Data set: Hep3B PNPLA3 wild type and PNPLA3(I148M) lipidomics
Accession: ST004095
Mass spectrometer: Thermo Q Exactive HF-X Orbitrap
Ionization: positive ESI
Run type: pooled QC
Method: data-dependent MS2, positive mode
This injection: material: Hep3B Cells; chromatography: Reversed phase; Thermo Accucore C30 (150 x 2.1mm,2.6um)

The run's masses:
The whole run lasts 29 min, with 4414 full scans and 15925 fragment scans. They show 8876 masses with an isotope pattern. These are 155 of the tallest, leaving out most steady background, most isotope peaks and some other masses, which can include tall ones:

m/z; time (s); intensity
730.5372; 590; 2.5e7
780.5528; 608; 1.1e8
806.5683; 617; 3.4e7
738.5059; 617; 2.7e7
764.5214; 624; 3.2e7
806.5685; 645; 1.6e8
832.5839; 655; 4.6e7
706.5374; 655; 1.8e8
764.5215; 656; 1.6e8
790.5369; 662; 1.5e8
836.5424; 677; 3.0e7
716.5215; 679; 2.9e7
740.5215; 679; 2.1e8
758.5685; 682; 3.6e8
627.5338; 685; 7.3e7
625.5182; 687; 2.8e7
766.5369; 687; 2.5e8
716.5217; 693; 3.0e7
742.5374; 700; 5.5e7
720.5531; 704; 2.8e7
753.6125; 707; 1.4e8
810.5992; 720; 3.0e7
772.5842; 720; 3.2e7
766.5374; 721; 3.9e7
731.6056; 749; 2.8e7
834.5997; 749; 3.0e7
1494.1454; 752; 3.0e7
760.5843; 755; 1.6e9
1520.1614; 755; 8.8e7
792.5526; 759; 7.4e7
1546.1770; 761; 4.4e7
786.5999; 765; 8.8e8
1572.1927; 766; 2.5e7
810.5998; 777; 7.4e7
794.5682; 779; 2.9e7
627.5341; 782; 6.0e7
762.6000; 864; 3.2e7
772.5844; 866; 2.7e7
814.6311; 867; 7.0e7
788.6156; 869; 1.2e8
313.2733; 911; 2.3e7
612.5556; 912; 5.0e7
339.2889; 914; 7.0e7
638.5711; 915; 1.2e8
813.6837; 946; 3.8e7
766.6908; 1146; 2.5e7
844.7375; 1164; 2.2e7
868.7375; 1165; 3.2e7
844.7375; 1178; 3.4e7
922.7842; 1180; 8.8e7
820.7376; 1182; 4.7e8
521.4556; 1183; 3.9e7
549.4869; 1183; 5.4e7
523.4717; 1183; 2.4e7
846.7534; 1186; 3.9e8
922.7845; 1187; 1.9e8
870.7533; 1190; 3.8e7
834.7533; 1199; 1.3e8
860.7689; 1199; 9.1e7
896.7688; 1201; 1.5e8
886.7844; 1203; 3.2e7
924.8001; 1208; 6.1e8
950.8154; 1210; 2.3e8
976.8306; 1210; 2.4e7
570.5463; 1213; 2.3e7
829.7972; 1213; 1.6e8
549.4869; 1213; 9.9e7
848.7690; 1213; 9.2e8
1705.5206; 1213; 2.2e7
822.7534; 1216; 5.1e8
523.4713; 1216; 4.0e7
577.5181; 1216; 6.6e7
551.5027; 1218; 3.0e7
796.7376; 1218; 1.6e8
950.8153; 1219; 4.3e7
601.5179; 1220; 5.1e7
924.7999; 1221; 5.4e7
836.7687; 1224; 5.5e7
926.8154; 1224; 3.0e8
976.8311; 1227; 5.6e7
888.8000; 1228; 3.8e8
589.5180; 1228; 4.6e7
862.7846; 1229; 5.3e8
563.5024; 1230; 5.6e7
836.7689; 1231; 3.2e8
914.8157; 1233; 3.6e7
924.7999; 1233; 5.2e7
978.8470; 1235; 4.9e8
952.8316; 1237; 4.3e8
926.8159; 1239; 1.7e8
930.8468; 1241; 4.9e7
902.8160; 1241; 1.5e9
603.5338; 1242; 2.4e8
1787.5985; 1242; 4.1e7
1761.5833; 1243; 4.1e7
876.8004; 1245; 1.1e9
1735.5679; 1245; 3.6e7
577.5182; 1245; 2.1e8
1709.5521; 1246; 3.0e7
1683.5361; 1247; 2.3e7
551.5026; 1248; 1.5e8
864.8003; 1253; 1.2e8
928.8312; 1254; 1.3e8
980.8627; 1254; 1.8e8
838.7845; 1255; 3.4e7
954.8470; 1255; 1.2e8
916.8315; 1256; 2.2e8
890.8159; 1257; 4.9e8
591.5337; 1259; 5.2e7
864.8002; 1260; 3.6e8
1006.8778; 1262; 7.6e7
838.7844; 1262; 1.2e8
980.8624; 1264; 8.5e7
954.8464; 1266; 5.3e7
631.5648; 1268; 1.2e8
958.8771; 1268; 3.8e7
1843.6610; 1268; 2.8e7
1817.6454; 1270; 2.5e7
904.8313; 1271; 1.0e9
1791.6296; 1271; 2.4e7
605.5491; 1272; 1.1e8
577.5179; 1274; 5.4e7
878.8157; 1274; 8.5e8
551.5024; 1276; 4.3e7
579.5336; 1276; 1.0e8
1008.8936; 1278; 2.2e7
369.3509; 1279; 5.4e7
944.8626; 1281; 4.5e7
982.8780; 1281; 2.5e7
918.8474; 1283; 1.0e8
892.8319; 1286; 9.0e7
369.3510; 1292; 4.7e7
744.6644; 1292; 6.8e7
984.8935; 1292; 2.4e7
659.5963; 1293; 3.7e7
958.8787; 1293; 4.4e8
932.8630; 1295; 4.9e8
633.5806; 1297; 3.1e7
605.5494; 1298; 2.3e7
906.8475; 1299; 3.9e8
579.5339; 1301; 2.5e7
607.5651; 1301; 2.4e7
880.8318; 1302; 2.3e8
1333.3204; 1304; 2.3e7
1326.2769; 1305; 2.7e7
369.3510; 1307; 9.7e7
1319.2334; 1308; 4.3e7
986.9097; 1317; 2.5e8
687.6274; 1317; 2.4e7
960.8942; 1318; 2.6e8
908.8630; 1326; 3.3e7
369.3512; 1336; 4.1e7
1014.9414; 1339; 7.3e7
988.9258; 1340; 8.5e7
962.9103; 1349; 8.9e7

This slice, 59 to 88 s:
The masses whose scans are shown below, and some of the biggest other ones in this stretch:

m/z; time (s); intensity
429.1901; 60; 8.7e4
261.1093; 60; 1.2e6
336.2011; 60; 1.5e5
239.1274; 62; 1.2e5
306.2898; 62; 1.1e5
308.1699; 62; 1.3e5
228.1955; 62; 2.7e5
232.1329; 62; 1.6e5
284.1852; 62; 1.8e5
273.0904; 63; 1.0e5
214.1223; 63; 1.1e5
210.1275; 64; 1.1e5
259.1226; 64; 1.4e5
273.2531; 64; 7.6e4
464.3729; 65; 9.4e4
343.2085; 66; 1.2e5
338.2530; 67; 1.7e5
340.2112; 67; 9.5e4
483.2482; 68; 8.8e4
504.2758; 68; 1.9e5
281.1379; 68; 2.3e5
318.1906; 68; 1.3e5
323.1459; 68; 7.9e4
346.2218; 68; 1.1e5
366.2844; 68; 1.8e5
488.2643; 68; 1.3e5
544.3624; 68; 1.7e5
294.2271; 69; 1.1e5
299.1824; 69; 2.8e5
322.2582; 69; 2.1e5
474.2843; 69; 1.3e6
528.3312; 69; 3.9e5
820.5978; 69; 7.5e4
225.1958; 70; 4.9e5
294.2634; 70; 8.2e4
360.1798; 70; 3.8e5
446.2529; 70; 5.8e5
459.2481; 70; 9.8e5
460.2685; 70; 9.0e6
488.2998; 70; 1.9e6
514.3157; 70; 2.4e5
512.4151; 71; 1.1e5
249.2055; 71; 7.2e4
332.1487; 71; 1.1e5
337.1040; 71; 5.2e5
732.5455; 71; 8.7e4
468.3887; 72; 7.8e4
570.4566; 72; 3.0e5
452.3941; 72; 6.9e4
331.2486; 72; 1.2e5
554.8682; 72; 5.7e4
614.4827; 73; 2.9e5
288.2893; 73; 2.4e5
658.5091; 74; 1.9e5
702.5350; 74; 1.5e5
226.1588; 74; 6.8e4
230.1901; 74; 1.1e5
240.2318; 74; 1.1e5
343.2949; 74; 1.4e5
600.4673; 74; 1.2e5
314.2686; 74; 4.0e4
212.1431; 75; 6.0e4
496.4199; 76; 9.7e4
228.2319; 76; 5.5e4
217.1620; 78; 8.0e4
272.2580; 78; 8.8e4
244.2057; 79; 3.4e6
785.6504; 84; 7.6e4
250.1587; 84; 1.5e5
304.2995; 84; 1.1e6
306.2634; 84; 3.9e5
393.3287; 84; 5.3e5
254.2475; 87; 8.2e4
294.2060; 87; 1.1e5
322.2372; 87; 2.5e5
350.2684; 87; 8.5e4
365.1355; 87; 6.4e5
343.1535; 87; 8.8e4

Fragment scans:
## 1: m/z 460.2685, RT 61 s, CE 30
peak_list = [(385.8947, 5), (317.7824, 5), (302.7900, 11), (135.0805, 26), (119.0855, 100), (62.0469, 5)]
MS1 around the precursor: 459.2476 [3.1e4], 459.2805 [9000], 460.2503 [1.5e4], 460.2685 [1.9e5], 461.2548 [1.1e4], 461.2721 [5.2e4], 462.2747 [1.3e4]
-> Tentative composition C26H38NO6+. Confidence 0.59.
Peaks: 135.0805: C9H11O+; 119.0855: C9H11+

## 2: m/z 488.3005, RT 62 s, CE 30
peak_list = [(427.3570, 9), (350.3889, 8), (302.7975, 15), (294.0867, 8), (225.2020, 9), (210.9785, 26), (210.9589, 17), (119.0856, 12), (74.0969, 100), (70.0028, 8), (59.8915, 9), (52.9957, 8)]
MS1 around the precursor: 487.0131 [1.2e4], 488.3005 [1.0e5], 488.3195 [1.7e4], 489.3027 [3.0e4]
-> Unknown.

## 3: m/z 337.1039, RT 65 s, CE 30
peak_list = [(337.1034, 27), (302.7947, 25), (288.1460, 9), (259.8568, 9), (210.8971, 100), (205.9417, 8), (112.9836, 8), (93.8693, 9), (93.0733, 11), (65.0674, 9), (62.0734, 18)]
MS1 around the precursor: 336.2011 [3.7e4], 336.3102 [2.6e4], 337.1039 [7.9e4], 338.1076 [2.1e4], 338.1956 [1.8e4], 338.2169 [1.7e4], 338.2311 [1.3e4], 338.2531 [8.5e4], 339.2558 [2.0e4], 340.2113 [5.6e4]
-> Tentative composition C18H18NaO5+. Another ion of the same compound would help confirm this. Much of the strong signal is not assigned to this ion.

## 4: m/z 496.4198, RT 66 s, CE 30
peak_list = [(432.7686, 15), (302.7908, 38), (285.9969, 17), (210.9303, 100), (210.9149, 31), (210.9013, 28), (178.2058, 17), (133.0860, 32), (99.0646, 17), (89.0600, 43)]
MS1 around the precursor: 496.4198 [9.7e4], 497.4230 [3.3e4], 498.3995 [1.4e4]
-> Not annotated.

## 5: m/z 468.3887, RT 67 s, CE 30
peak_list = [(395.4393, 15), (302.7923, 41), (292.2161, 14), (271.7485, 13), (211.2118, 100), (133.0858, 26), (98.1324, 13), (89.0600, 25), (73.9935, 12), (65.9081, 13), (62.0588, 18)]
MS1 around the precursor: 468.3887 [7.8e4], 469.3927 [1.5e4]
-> No annotation.

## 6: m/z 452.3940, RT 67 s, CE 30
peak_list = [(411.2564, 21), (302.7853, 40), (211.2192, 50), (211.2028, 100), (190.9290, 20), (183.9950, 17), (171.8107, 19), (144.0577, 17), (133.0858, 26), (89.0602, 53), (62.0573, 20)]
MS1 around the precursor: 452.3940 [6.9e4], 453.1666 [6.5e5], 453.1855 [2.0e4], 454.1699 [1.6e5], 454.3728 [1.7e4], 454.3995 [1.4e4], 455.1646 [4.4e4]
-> Unknown.

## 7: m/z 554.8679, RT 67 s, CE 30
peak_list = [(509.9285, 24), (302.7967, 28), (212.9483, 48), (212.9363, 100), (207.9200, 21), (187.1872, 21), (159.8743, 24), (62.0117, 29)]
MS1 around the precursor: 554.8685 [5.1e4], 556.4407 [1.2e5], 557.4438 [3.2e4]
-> Reads as inorganic or metal-containing ion. Confidence 0.65.

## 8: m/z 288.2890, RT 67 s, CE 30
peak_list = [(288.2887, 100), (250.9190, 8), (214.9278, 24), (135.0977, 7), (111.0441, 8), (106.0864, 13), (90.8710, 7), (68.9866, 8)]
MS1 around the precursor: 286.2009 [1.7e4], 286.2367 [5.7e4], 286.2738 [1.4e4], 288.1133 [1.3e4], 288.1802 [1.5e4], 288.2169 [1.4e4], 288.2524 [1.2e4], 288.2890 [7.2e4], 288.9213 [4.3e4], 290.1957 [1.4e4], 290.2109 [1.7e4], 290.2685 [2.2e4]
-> The ion is C17H38NO2+. A better scan would help confirm this.

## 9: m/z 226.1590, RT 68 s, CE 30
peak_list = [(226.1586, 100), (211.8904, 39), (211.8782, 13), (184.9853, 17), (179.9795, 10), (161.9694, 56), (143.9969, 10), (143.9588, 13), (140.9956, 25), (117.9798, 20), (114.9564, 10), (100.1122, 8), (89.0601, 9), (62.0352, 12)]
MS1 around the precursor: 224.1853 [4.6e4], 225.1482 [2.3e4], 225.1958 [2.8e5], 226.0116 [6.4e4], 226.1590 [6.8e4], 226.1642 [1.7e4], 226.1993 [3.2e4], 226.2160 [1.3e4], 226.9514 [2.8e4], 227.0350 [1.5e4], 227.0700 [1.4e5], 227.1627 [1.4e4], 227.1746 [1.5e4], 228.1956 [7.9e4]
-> Reads as inorganic or metal-containing ion. A better scan would help confirm this. Confidence 0.78. The spectrum may be mixed.

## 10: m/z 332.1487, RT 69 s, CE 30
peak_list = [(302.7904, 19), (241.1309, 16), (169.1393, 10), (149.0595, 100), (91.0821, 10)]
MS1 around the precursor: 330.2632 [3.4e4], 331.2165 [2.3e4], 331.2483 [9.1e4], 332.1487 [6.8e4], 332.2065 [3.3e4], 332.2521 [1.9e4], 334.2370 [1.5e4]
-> Tentative composition C18H22NO5+. Confidence 0.89.
Peaks: 241.1309: C12H19NO4+•; 149.0595: C9H9O2+

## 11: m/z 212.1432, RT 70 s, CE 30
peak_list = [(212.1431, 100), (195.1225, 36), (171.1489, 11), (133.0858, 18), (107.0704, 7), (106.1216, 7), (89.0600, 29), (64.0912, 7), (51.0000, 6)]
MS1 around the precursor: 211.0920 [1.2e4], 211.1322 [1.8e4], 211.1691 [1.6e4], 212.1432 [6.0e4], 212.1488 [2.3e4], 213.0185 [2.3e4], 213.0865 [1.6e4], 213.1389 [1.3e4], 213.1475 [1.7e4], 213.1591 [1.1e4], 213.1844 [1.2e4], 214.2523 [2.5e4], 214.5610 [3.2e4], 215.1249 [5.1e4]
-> No confident match or formula.

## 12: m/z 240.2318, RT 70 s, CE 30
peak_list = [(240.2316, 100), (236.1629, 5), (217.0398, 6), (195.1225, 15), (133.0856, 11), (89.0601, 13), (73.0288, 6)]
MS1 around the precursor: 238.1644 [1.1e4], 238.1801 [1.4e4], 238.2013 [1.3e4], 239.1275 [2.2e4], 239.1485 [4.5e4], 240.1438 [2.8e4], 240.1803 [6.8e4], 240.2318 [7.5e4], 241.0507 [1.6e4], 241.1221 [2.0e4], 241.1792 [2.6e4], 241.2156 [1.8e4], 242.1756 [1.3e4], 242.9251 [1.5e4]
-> Tentative composition C15H30NO+. This spectrum alone may not be enough to confirm it. The spectrum may be mixed.

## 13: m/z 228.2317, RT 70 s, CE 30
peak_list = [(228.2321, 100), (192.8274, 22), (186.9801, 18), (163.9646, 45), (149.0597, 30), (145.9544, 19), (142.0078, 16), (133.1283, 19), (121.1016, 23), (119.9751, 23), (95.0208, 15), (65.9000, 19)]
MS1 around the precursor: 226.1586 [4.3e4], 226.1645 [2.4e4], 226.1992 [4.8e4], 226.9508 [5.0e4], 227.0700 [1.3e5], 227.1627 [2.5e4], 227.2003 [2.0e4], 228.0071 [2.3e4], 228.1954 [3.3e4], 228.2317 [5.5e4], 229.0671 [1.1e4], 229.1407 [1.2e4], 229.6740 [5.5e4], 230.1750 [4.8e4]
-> Tentative composition C14H30NO+. This spectrum alone may not be enough to confirm it. Much of the strong signal is not assigned to this ion. The spectrum may be mixed.

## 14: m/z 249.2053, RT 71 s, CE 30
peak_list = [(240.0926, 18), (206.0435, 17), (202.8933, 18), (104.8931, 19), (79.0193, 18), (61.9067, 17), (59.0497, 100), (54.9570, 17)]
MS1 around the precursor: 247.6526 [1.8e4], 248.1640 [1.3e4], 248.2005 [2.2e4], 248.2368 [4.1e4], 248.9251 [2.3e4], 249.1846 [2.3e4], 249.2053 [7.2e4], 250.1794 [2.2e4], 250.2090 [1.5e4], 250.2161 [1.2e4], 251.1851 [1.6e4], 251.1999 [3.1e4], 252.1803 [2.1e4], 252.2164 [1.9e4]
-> Candidate ion formulas, none certain: C13H29O4+ 0.15.

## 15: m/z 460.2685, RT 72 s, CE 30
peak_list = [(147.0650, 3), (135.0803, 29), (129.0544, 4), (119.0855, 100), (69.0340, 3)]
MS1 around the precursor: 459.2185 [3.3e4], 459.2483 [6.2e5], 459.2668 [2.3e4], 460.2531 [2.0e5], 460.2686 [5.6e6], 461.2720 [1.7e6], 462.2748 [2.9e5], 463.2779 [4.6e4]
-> Candidate ion formulas, none certain: C26H38NO6+ 0.88. Under C26H38NO6+: assigned ions: 135.0803 C9H11O+, 129.0544 C6H9O3+, 119.0855 C9H11+. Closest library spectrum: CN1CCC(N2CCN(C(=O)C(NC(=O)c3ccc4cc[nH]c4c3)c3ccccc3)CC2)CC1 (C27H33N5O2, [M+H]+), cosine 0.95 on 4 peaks; too weak to name it.

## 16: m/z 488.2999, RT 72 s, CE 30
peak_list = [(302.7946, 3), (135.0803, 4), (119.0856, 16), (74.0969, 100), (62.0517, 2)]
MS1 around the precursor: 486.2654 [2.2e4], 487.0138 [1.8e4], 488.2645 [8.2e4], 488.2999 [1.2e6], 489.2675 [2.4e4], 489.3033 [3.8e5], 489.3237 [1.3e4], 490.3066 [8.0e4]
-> Candidate ion formulas, none certain: C28H42NO6+ 0.79. Under C28H42NO6+: assigned product ions: 135.0803 C9H11O+, 119.0856 C9H11+.

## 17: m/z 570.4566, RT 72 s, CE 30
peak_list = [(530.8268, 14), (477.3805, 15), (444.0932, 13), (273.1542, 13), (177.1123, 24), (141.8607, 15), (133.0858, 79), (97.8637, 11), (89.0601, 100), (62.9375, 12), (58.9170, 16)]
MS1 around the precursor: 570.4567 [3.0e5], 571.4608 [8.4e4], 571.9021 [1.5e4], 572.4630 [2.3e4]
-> Likely formula C29H60O9 ([M+NH4]+, ion C29H64NO9+). Confidence 0.88. Class: Organooxygen compounds.
Peaks: 477.3805: C26H53O7+; 177.1123: C8H17O4+; 133.0858: C6H13O3+; 89.0601: C4H9O2+

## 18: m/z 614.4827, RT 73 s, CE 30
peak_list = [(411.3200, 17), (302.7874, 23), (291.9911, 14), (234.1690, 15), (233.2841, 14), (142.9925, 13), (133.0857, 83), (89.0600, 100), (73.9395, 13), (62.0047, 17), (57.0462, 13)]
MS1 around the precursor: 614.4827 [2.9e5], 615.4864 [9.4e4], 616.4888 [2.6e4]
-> Tentative composition C31H68NO10+. Confidence 0.69.
Peaks: 133.0857: C6H13O3+; 89.0600: C4H9O2+
Structure candidates for C31H64O10 [M+NH4]+, most likely first: 0.16 CCCCCCCCCCCCCOCCOCCOCCOCCOCCOCCOCCOCCOCCO; 0.84 something else

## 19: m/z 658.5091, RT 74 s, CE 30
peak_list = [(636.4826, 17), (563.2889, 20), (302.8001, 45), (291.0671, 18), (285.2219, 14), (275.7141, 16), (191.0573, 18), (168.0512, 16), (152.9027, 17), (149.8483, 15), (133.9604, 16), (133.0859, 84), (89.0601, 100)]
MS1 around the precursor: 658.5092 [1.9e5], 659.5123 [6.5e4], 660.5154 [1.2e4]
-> Tentative composition C33H72NO11+. Confidence 0.53.
Peaks: 285.2219: C20H29O+; 191.0573: C10H9NO3+•; 168.0512: C4H10NO6+; 133.0859: C6H13O3+; 89.0601: C4H9O2+
Structure candidates for C33H68O11 [M+NH4]+, most likely first: 0.17 C13-Alcohol-10-ethoxylate, CCCCCCCCCCCCCOCCOCCOCCOCCOCCOCCOCCOCCOCCOCCO; 0.83 something else

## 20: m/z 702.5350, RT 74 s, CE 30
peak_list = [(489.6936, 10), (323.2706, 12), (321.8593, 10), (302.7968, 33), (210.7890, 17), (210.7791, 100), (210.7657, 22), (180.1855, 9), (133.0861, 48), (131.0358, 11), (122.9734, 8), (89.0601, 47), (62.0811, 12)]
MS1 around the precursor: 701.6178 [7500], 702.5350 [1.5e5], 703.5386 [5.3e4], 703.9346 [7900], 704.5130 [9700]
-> Not annotated.

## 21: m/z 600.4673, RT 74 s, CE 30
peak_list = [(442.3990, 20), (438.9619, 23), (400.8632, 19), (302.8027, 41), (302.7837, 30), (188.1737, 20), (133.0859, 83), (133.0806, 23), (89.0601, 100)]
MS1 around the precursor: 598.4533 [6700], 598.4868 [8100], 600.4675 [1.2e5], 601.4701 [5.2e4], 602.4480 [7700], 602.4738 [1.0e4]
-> Tentatively Polidocanol, CCCCCCCCCCCCOCCOCCOCCOCCOCCOCCOCCOCCOCCO or a related isomer (C30H62O10, [M+NH4]+). Confidence 0.56.
Peaks: 133.0859: C6H13O3+; 89.0601: C4H9O2+

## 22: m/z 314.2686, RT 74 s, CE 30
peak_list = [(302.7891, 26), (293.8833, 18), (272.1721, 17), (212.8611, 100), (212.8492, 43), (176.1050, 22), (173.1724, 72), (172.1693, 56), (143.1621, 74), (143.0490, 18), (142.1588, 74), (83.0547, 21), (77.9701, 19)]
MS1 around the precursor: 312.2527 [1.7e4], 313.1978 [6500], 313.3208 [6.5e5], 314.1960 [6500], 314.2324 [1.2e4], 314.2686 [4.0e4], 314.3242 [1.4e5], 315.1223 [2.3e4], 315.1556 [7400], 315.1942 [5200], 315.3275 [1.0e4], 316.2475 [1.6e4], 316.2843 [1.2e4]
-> Tentative composition C18H36NO3+. Much of the strong signal is not assigned to this ion. The spectrum may be mixed.

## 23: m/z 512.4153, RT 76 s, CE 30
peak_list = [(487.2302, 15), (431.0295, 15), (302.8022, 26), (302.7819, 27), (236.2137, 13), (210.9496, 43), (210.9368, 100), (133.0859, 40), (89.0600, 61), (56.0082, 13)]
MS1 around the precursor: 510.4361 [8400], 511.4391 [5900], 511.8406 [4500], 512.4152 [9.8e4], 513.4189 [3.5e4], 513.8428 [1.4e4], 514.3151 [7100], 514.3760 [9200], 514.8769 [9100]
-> Tentative composition C26H58NO8+. Much of the strong signal is not assigned to this ion.

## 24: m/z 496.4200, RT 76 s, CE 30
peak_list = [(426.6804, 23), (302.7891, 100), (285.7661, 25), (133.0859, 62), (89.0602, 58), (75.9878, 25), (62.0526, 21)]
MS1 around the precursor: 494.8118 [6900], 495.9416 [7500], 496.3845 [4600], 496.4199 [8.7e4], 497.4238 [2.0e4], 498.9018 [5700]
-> Tentative composition C26H58NO7+. Much of the strong signal is not assigned to this ion.

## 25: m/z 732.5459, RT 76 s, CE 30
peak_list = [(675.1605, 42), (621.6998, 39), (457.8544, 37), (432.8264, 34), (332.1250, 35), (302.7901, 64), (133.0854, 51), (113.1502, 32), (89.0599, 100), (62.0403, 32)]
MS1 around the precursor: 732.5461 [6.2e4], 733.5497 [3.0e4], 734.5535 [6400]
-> Tentative composition C36H78NO13+. Much of the strong signal is not assigned to this ion.

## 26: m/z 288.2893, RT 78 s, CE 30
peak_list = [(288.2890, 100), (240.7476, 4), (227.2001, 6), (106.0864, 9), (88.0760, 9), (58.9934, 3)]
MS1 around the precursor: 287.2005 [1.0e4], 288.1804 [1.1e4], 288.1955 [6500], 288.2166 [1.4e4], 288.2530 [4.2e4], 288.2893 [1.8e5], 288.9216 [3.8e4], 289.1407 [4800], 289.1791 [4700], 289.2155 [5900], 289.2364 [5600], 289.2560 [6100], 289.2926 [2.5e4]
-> The ion is C17H38NO2+. Confidence 1.00.
Peaks: 288.2890: C17H38NO2+ precursor; 106.0864: C4H12NO2+; 88.0760: C4H10NO+
Structure candidates for C17H34O2 [M+NH4]+, most likely first: 0.26 Methyl hexadecanoate, CCCCCCCCCCCCCCCC(=O)OC; 0.17 FA 17:0, CCCCCCCCCCCCCCCCC(=O)O; 0.57 something else

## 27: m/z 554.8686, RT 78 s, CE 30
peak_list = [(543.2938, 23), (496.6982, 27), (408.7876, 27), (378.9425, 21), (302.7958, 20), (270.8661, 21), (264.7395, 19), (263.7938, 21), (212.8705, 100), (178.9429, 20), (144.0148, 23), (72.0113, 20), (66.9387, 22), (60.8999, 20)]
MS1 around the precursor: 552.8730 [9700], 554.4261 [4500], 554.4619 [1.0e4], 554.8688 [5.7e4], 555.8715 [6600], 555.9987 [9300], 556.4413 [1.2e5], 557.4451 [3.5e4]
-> Reads as inorganic or metal-containing ion. Confidence 0.65.

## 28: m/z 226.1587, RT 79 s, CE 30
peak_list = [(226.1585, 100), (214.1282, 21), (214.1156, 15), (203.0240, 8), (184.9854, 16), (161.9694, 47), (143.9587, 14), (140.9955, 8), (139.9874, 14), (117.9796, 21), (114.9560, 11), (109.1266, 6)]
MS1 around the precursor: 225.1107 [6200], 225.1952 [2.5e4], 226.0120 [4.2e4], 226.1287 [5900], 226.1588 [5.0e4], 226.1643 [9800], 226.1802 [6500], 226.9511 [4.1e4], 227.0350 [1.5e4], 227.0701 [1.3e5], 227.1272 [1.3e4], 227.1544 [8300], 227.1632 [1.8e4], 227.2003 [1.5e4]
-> Reads as inorganic or metal-containing ion. Confidence 0.80. The spectrum may be mixed.

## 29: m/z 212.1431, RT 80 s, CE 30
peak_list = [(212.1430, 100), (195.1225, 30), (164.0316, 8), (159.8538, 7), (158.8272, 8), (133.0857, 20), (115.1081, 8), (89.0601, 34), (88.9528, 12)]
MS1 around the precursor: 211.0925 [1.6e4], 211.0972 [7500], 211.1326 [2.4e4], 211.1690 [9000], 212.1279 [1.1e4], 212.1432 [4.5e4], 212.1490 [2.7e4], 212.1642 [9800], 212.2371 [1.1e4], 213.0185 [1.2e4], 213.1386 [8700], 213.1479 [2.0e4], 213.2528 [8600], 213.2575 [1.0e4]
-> No annotation. The spectrum may be mixed.

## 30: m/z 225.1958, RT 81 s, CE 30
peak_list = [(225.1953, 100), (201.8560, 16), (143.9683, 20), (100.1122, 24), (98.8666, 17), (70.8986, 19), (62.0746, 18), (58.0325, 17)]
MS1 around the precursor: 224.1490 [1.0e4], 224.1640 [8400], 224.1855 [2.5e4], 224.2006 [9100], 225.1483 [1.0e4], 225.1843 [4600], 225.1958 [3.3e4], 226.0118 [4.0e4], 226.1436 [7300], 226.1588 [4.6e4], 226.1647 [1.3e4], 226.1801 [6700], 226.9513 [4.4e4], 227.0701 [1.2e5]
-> Tentative composition C13H25N2O+.

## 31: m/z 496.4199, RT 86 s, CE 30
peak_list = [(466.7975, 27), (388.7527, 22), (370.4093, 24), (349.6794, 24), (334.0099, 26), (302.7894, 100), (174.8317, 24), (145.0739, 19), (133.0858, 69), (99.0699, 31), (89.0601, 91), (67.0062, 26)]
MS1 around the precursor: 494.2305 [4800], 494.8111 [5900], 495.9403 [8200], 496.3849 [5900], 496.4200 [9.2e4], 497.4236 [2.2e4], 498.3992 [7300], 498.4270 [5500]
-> Unassigned.

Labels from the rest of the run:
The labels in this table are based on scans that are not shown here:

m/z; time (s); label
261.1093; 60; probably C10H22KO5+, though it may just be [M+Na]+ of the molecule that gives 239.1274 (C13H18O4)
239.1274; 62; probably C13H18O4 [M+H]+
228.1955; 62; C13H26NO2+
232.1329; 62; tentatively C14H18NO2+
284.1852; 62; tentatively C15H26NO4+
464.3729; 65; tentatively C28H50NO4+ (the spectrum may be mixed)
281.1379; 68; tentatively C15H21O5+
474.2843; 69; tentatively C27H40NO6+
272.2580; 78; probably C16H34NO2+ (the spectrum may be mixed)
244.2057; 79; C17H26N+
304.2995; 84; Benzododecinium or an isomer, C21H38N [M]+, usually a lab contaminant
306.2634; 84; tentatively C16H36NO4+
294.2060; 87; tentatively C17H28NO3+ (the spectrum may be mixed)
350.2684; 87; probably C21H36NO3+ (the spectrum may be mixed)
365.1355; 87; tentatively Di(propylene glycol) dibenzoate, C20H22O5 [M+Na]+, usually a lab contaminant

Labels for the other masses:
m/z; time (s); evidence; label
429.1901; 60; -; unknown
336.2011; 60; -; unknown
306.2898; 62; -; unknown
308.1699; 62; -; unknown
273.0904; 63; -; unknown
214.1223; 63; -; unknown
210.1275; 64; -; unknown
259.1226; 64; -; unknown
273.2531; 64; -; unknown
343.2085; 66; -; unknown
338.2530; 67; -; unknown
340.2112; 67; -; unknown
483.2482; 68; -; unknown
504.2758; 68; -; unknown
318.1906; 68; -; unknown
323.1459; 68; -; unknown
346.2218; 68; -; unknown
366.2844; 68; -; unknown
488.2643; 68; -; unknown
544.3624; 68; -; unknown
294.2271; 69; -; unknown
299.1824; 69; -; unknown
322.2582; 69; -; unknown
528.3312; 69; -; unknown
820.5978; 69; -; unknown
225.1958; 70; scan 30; tentatively C13H25N2O+
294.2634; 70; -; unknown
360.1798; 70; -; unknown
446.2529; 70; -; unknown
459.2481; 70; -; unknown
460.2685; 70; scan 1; tentatively C26H38NO6+
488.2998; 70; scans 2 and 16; unknown
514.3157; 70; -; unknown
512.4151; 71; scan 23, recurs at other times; tentatively C26H58NO8+ (the spectrum may be mixed) (perhaps background, or a peak's tail)
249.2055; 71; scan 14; unknown
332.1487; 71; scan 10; tentatively C18H22NO5+
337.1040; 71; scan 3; tentatively C18H18NaO5+ (the spectrum may be mixed)
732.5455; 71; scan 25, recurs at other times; tentatively C36H78NO13+ (the spectrum may be mixed) (perhaps background, or a peak's tail)
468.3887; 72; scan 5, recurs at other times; unknown (perhaps background, or a peak's tail)
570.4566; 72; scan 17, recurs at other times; probably C29H60O9 [M+NH4]+ (perhaps background, or a peak's tail)
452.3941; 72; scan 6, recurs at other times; unknown (perhaps background, or a peak's tail)
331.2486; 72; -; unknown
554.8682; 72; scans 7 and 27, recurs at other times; probably an inorganic or metal-containing ion (perhaps background, or a peak's tail)
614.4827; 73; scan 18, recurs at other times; tentatively C31H68NO10+ (perhaps background, or a peak's tail)
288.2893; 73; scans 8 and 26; probably C17H38NO2+
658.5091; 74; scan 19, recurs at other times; tentatively C33H72NO11+ (perhaps background, or a peak's tail)
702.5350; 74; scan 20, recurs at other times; unknown (perhaps background, or a peak's tail)
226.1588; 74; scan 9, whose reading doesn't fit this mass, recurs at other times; unknown (perhaps background, or a peak's tail)
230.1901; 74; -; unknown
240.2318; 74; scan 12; tentatively C15H30NO+ (the spectrum may be mixed)
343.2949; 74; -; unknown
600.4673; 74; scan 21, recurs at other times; tentatively Polidocanol or an isomer, C30H62O10 [M+NH4]+, usually a lab contaminant (perhaps background, or a peak's tail)
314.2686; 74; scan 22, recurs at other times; tentatively C18H36NO3+ (the spectrum may be mixed) (perhaps background, or a peak's tail)
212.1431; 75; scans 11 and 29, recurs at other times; unknown (perhaps background, or a peak's tail)
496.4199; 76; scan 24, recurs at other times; tentatively C26H58NO7+ (the spectrum may be mixed) (perhaps background, or a peak's tail)
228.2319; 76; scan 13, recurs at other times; tentatively C14H30NO+ (the spectrum may be mixed) (perhaps background, or a peak's tail)
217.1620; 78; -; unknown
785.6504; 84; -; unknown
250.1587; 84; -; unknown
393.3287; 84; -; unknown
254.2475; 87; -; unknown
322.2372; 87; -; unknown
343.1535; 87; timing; probably [M+H]+ of the molecule that gives 365.1355 (tentatively Di(propylene glycol) dibenzoate), usually a lab contaminant

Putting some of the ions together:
- At 87 s, 2 masses probably come from one molecule, tentatively Di(propylene glycol) dibenzoate (C20H22O5), usually a lab contaminant: 365.1355 [M+Na]+ and 343.1535 [M+H]+.